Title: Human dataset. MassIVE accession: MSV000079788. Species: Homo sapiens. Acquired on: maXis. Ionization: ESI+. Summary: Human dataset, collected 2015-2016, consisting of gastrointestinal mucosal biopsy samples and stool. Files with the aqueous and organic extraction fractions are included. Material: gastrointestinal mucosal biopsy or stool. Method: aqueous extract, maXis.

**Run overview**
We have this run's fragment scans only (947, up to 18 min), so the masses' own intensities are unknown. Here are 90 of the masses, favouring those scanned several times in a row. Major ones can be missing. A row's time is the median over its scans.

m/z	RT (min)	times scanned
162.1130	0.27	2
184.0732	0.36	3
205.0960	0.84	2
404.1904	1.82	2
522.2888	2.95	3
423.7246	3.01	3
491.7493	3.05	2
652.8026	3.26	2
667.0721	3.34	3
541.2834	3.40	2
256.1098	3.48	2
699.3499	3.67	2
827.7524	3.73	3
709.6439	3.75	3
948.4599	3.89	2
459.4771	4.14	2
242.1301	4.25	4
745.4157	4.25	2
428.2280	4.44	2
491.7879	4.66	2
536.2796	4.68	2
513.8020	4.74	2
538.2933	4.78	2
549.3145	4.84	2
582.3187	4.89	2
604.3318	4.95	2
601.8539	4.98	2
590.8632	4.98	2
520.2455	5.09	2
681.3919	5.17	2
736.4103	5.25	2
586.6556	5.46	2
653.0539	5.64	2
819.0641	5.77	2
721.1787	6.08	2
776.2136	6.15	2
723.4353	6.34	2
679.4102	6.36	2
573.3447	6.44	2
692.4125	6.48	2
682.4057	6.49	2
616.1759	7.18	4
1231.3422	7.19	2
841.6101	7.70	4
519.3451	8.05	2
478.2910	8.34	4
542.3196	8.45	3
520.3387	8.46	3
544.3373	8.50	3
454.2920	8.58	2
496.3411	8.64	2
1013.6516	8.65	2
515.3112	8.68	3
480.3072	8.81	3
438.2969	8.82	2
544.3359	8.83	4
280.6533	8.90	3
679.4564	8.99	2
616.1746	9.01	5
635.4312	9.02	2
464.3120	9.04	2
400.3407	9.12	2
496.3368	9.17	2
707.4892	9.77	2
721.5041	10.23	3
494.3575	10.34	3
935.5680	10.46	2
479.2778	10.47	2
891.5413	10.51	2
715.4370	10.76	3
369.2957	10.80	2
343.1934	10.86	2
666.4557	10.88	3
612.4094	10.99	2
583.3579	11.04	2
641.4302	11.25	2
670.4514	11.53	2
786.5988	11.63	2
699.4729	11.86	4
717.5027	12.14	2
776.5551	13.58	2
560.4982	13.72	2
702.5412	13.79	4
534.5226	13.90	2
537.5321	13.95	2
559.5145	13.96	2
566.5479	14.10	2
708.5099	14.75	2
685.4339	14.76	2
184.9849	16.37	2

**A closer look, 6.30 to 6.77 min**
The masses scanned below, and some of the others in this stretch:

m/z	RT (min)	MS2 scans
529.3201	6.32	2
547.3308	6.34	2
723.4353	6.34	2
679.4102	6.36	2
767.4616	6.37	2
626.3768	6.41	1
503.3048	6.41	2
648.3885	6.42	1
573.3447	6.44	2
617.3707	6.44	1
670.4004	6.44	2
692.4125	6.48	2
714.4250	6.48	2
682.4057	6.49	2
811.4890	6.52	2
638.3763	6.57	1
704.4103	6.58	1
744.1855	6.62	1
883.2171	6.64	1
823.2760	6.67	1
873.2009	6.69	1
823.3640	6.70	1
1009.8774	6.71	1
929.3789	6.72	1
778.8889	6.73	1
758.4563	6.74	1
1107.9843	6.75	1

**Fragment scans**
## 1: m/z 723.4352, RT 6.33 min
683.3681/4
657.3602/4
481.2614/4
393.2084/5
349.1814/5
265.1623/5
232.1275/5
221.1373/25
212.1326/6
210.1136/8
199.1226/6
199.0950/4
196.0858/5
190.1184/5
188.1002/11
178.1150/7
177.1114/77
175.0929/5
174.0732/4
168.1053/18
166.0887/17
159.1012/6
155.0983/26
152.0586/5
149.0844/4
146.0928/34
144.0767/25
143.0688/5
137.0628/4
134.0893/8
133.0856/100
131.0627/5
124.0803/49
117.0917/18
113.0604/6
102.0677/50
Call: [M+H]+ of C32H66O17: HO-PEG16-OH, OCCOCCOCCOCCOCCOCCOCCOCCOCCOCCOCCOCCOCCOCCOCCOCCO, or an isomer much like it.
Assigned peaks:
  113.0604 C6H9O2+
  117.0917 C6H13O2+
  133.0856 C6H13O3+
  159.1012 C8H15O3+
  177.1114 C8H17O4+
  221.1373 C10H21O5+
  349.1814 C23H25O3+
  393.2084 C25H29O4+
Chance of each structure for C32H66O17 [M+H]+:
  HO-PEG16-OH, OCCOCCOCCOCCOCCOCCOCCOCCOCCOCCOCCOCCOCCOCCOCCOCCO 0.44
  other 0.56

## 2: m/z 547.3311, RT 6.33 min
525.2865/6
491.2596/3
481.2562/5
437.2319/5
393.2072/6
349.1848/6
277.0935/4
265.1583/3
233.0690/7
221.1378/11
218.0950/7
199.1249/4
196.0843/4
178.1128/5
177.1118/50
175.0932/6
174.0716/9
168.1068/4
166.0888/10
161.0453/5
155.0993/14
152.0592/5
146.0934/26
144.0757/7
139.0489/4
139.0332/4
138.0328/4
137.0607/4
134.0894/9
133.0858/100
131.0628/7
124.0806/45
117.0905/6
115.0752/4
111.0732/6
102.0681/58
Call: Tentatively dodecaethylene glycol, OCCOCCOCCOCCOCCOCCOCCOCCOCCOCCOCCOCCO (C24H50O13, [M+H]+).
Assigned peaks:
  115.0752 C6H11O2+
  117.0905 C6H13O2+
  133.0858 C6H13O3+
  161.0453 C6H9O5+
  177.1118 C8H17O4+
  221.1378 C10H21O5+
Chance of each structure for C24H50O13 [M+H]+:
  dodecaethylene glycol, OCCOCCOCCOCCOCCOCCOCCOCCOCCOCCOCCOCCO 0.67
  other 0.33

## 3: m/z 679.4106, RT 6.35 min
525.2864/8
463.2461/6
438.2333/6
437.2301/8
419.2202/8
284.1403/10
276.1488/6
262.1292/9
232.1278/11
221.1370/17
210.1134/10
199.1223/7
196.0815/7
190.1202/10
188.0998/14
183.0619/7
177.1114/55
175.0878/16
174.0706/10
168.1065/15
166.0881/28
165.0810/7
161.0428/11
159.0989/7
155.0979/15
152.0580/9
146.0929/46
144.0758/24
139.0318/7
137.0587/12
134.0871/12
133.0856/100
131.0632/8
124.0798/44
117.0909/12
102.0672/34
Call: Tentatively HO-PEG15-OH, OCCOCCOCCOCCOCCOCCOCCOCCOCCOCCOCCOCCOCCOCCOCCO (C30H62O16, [M+H]+). A better scan would help confirm this.
Assigned peaks:
  117.0909 C6H13O2+
  133.0856 C6H13O3+
  137.0587 C8H9O2+
  177.1114 C8H17O4+
  221.1370 C10H21O5+
Chance of each structure for C30H62O16 [M+H]+:
  HO-PEG15-OH, OCCOCCOCCOCCOCCOCCOCCOCCOCCOCCOCCOCCOCCOCCOCCO 0.56
  other 0.44

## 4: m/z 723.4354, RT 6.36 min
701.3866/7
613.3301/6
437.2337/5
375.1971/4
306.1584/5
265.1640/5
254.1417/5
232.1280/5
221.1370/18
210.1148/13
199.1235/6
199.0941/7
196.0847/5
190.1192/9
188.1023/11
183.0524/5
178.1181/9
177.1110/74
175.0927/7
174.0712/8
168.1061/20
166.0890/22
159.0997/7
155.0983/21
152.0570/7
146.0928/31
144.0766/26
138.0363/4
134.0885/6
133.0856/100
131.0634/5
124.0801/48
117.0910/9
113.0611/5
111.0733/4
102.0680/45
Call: Ion formula probably C32H67O17+. A better scan would help confirm this.

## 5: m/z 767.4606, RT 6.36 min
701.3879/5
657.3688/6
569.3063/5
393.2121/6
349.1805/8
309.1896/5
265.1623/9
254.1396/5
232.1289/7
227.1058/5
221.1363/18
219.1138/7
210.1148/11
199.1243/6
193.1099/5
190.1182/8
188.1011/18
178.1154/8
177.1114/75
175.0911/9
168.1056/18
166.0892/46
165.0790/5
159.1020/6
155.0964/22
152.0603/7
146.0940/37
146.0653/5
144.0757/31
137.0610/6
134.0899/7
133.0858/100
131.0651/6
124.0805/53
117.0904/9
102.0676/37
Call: Tentatively HO-PEG17-OH, OCCOCCOCCOCCOCCOCCOCCOCCOCCOCCOCCOCCOCCOCCOCCOCCOCCO (C34H70O18, [M+H]+).
Assigned peaks:
  117.0904 C6H13O2+
  133.0858 C6H13O3+
  137.0610 C8H9O2+
  159.1020 C8H15O3+
  177.1114 C8H17O4+
  227.1058 C15H15O2+
  309.1896 C14H29O7+
  349.1805 C23H25O3+
  393.2121 C18H33O9+
Chance of each structure for C34H70O18 [M+H]+:
  HO-PEG17-OH, OCCOCCOCCOCCOCCOCCOCCOCCOCCOCCOCCOCCOCCOCCOCCOCCOCCO 0.58
  other 0.42

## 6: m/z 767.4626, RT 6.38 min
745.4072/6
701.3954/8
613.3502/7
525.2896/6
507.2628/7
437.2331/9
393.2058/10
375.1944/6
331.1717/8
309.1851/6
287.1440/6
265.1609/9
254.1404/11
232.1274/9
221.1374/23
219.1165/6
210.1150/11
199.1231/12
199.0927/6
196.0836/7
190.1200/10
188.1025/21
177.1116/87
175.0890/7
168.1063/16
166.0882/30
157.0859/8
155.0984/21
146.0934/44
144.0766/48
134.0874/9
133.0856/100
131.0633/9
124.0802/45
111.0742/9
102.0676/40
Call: Tentatively HO-PEG17-OH, OCCOCCOCCOCCOCCOCCOCCOCCOCCOCCOCCOCCOCCOCCOCCOCCOCCO (C34H70O18, [M+H]+).
Assigned peaks:
  133.0856 C6H13O3+
  157.0859 C8H13O3+
  177.1116 C8H17O4+
  219.1165 C17H15+
  221.1374 C10H21O5+
  265.1609 C19H21O+
  287.1440 C21H19O+
  309.1851 C21H25O2+
  331.1717 C23H23O2+
  375.1944 C25H27O3+
  393.2058 C25H29O4+
  507.2628 C20H43O14+
  701.3954 C32H61O16+
Chance of each structure for C34H70O18 [M+H]+:
  HO-PEG17-OH, OCCOCCOCCOCCOCCOCCOCCOCCOCCOCCOCCOCCOCCOCCOCCOCCOCCO 0.58
  other 0.42

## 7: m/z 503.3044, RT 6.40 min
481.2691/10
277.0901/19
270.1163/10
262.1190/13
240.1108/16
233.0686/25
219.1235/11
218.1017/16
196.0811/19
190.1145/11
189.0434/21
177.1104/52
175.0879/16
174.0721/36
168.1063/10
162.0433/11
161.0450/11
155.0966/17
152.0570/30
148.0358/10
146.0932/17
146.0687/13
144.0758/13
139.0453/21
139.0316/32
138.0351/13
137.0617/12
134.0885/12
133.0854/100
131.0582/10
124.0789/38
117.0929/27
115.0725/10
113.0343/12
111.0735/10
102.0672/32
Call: Low-mass fragments fit 144.0758 C5H10N3O2+, 113.0343 C4H5N2O2+.

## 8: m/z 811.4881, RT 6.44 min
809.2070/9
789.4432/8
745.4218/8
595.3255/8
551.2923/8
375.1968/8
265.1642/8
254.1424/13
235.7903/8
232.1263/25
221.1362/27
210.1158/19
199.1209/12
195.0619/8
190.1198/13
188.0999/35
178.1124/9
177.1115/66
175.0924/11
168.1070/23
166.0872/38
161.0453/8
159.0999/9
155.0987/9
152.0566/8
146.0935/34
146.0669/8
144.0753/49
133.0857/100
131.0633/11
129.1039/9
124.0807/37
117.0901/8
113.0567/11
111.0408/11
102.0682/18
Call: Ion formula probably C36H75O19+.

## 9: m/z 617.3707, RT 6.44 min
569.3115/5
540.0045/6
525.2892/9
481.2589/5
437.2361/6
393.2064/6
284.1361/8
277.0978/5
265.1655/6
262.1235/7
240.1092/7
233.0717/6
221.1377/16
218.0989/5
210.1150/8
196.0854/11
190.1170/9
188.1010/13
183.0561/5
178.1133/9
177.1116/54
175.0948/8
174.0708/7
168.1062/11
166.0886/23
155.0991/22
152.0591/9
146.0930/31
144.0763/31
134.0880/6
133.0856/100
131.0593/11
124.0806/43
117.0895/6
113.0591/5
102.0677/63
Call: Ion formula probably C28H57O14+. This ion alone may not settle the call.
Assigned peaks:
  113.0591 C6H9O2+
  133.0856 C6H13O3+
  177.1116 C8H17O4+
  221.1377 C10H21O5+
  265.1655 C12H25O6+

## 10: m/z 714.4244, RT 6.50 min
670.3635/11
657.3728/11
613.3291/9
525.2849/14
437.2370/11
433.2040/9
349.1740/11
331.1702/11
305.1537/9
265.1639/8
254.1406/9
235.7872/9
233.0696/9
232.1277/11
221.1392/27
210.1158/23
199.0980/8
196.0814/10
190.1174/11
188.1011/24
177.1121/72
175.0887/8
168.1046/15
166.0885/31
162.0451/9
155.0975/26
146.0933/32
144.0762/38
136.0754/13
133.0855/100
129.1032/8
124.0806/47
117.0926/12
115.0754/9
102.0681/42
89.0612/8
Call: Low-mass fragments fit 144.0762 C5H10N3O2+, 117.0926 C6H13O2+, 89.0612 C4H9O2+.

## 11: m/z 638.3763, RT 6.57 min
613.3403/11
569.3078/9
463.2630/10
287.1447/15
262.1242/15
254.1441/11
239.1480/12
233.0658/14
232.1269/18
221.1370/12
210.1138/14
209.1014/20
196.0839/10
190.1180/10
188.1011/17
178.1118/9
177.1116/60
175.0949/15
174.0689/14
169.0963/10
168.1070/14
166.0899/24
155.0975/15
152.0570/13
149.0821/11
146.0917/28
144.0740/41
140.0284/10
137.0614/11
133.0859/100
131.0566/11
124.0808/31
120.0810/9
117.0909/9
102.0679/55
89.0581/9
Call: Low-mass fragments fit 146.0917 C5H12N3O2+, 120.0810 C8H10N+.

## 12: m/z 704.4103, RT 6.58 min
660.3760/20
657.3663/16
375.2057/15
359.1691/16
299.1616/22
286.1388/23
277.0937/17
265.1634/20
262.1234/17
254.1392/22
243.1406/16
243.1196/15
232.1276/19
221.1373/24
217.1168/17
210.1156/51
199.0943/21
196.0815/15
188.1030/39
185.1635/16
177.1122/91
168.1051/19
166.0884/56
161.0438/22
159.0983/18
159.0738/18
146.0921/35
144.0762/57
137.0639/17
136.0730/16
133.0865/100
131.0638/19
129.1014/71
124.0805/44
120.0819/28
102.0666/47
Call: Low-mass fragments fit 144.0762 C5H10N3O2+, 120.0819 C8H10N+.

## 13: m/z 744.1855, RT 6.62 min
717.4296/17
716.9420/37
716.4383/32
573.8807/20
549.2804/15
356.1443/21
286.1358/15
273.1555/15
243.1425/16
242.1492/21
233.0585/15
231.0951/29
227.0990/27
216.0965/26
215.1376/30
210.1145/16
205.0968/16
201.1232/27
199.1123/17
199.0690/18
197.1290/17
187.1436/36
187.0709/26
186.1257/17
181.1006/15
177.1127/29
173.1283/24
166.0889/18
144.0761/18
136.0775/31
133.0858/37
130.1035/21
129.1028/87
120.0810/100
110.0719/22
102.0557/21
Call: Low-mass fragments fit 144.0761 C5H10N3O2+, 120.0810 C8H10N+, 102.0557 C4H8NO2+.

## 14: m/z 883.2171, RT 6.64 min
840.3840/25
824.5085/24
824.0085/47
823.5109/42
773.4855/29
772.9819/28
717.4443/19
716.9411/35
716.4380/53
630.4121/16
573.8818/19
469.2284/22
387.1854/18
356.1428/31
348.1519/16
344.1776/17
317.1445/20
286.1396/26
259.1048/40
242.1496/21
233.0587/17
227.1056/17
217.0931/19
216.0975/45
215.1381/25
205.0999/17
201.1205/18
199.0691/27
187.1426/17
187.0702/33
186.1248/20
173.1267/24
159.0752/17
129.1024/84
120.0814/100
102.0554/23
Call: Low-mass fragments fit 120.0814 C8H10N+, 102.0554 C4H8NO2+.

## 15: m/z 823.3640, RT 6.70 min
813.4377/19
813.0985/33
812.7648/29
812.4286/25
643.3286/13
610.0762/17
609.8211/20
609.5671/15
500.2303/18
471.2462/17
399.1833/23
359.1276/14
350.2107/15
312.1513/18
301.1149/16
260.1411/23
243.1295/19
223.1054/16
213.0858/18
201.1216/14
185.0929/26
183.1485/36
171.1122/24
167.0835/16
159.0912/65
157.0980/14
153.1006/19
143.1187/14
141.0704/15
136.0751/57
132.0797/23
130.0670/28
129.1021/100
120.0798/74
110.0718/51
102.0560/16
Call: Low-mass fragments fit 141.0704 C11H9+, 102.0560 C4H8NO2+.

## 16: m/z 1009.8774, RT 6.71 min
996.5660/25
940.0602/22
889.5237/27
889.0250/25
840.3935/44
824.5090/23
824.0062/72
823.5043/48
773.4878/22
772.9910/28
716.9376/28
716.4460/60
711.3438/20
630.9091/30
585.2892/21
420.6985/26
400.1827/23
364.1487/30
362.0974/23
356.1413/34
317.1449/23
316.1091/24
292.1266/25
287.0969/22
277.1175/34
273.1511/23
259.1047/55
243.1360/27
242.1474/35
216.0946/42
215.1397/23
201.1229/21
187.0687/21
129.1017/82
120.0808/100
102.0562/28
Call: Low-mass fragments fit 120.0808 C8H10N+, 102.0562 C4H8NO2+.

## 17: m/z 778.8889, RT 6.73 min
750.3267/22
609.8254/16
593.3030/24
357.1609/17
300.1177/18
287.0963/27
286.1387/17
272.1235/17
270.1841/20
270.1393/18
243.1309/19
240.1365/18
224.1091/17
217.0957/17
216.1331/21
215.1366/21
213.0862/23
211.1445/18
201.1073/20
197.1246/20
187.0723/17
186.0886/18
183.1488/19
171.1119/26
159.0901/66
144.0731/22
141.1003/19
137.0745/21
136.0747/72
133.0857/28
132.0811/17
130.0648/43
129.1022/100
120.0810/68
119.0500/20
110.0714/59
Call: Low-mass fragments fit 132.0811 C9H10N+, 120.0810 C8H10N+.

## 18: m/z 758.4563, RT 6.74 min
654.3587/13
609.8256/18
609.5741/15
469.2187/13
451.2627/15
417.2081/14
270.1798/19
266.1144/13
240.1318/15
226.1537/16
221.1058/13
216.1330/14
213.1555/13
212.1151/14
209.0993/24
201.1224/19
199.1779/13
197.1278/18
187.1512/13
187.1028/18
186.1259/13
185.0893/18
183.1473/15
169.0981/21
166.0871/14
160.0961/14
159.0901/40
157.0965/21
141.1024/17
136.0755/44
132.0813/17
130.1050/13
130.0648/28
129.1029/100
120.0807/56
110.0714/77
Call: Low-mass fragments fit 132.0813 C9H10N+.

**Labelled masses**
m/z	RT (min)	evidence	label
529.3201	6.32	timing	probably [M+H-H2O]+ of the molecule that gives 547.3308 (tentatively dodecaethylene glycol), usually a lab contaminant
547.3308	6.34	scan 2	tentatively dodecaethylene glycol, C24H50O13 [M+H]+, usually a lab contaminant
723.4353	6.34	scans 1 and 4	HO-PEG16-OH or an isomer, C32H66O17 [M+H]+, usually a lab contaminant
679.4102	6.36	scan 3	tentatively HO-PEG15-OH, C30H62O16 [M+H]+, usually a lab contaminant
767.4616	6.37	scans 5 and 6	tentatively HO-PEG17-OH, C34H70O18 [M+H]+, usually a lab contaminant
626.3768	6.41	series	probably an ethoxylated polymer, one of a series 44.026 Da apart in neutral mass
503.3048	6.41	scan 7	unknown
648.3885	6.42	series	probably an ethoxylated polymer, one of a series 44.026 Da apart in neutral mass
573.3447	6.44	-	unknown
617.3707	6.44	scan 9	tentatively C28H57O14+
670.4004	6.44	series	probably an ethoxylated polymer, one of a series 44.026 Da apart in neutral mass
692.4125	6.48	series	probably an ethoxylated polymer, one of a series 44.026 Da apart in neutral mass
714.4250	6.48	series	probably an ethoxylated polymer, one of a series 44.026 Da apart in neutral mass
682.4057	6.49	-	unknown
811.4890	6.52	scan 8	tentatively C36H75O19+
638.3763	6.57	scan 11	unknown
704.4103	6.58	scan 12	unknown
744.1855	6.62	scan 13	unknown
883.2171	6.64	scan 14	unknown
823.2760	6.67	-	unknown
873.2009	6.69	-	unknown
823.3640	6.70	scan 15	unknown
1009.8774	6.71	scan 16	unknown
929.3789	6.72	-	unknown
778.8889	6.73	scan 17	unknown
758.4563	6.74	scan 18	unknown
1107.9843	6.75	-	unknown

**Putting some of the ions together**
- At 6.34 min, 2 masses probably come from one molecule, tentatively dodecaethylene glycol (C24H50O13), usually a lab contaminant: 547.3308 [M+H]+ and 529.3201 [M+H-H2O]+.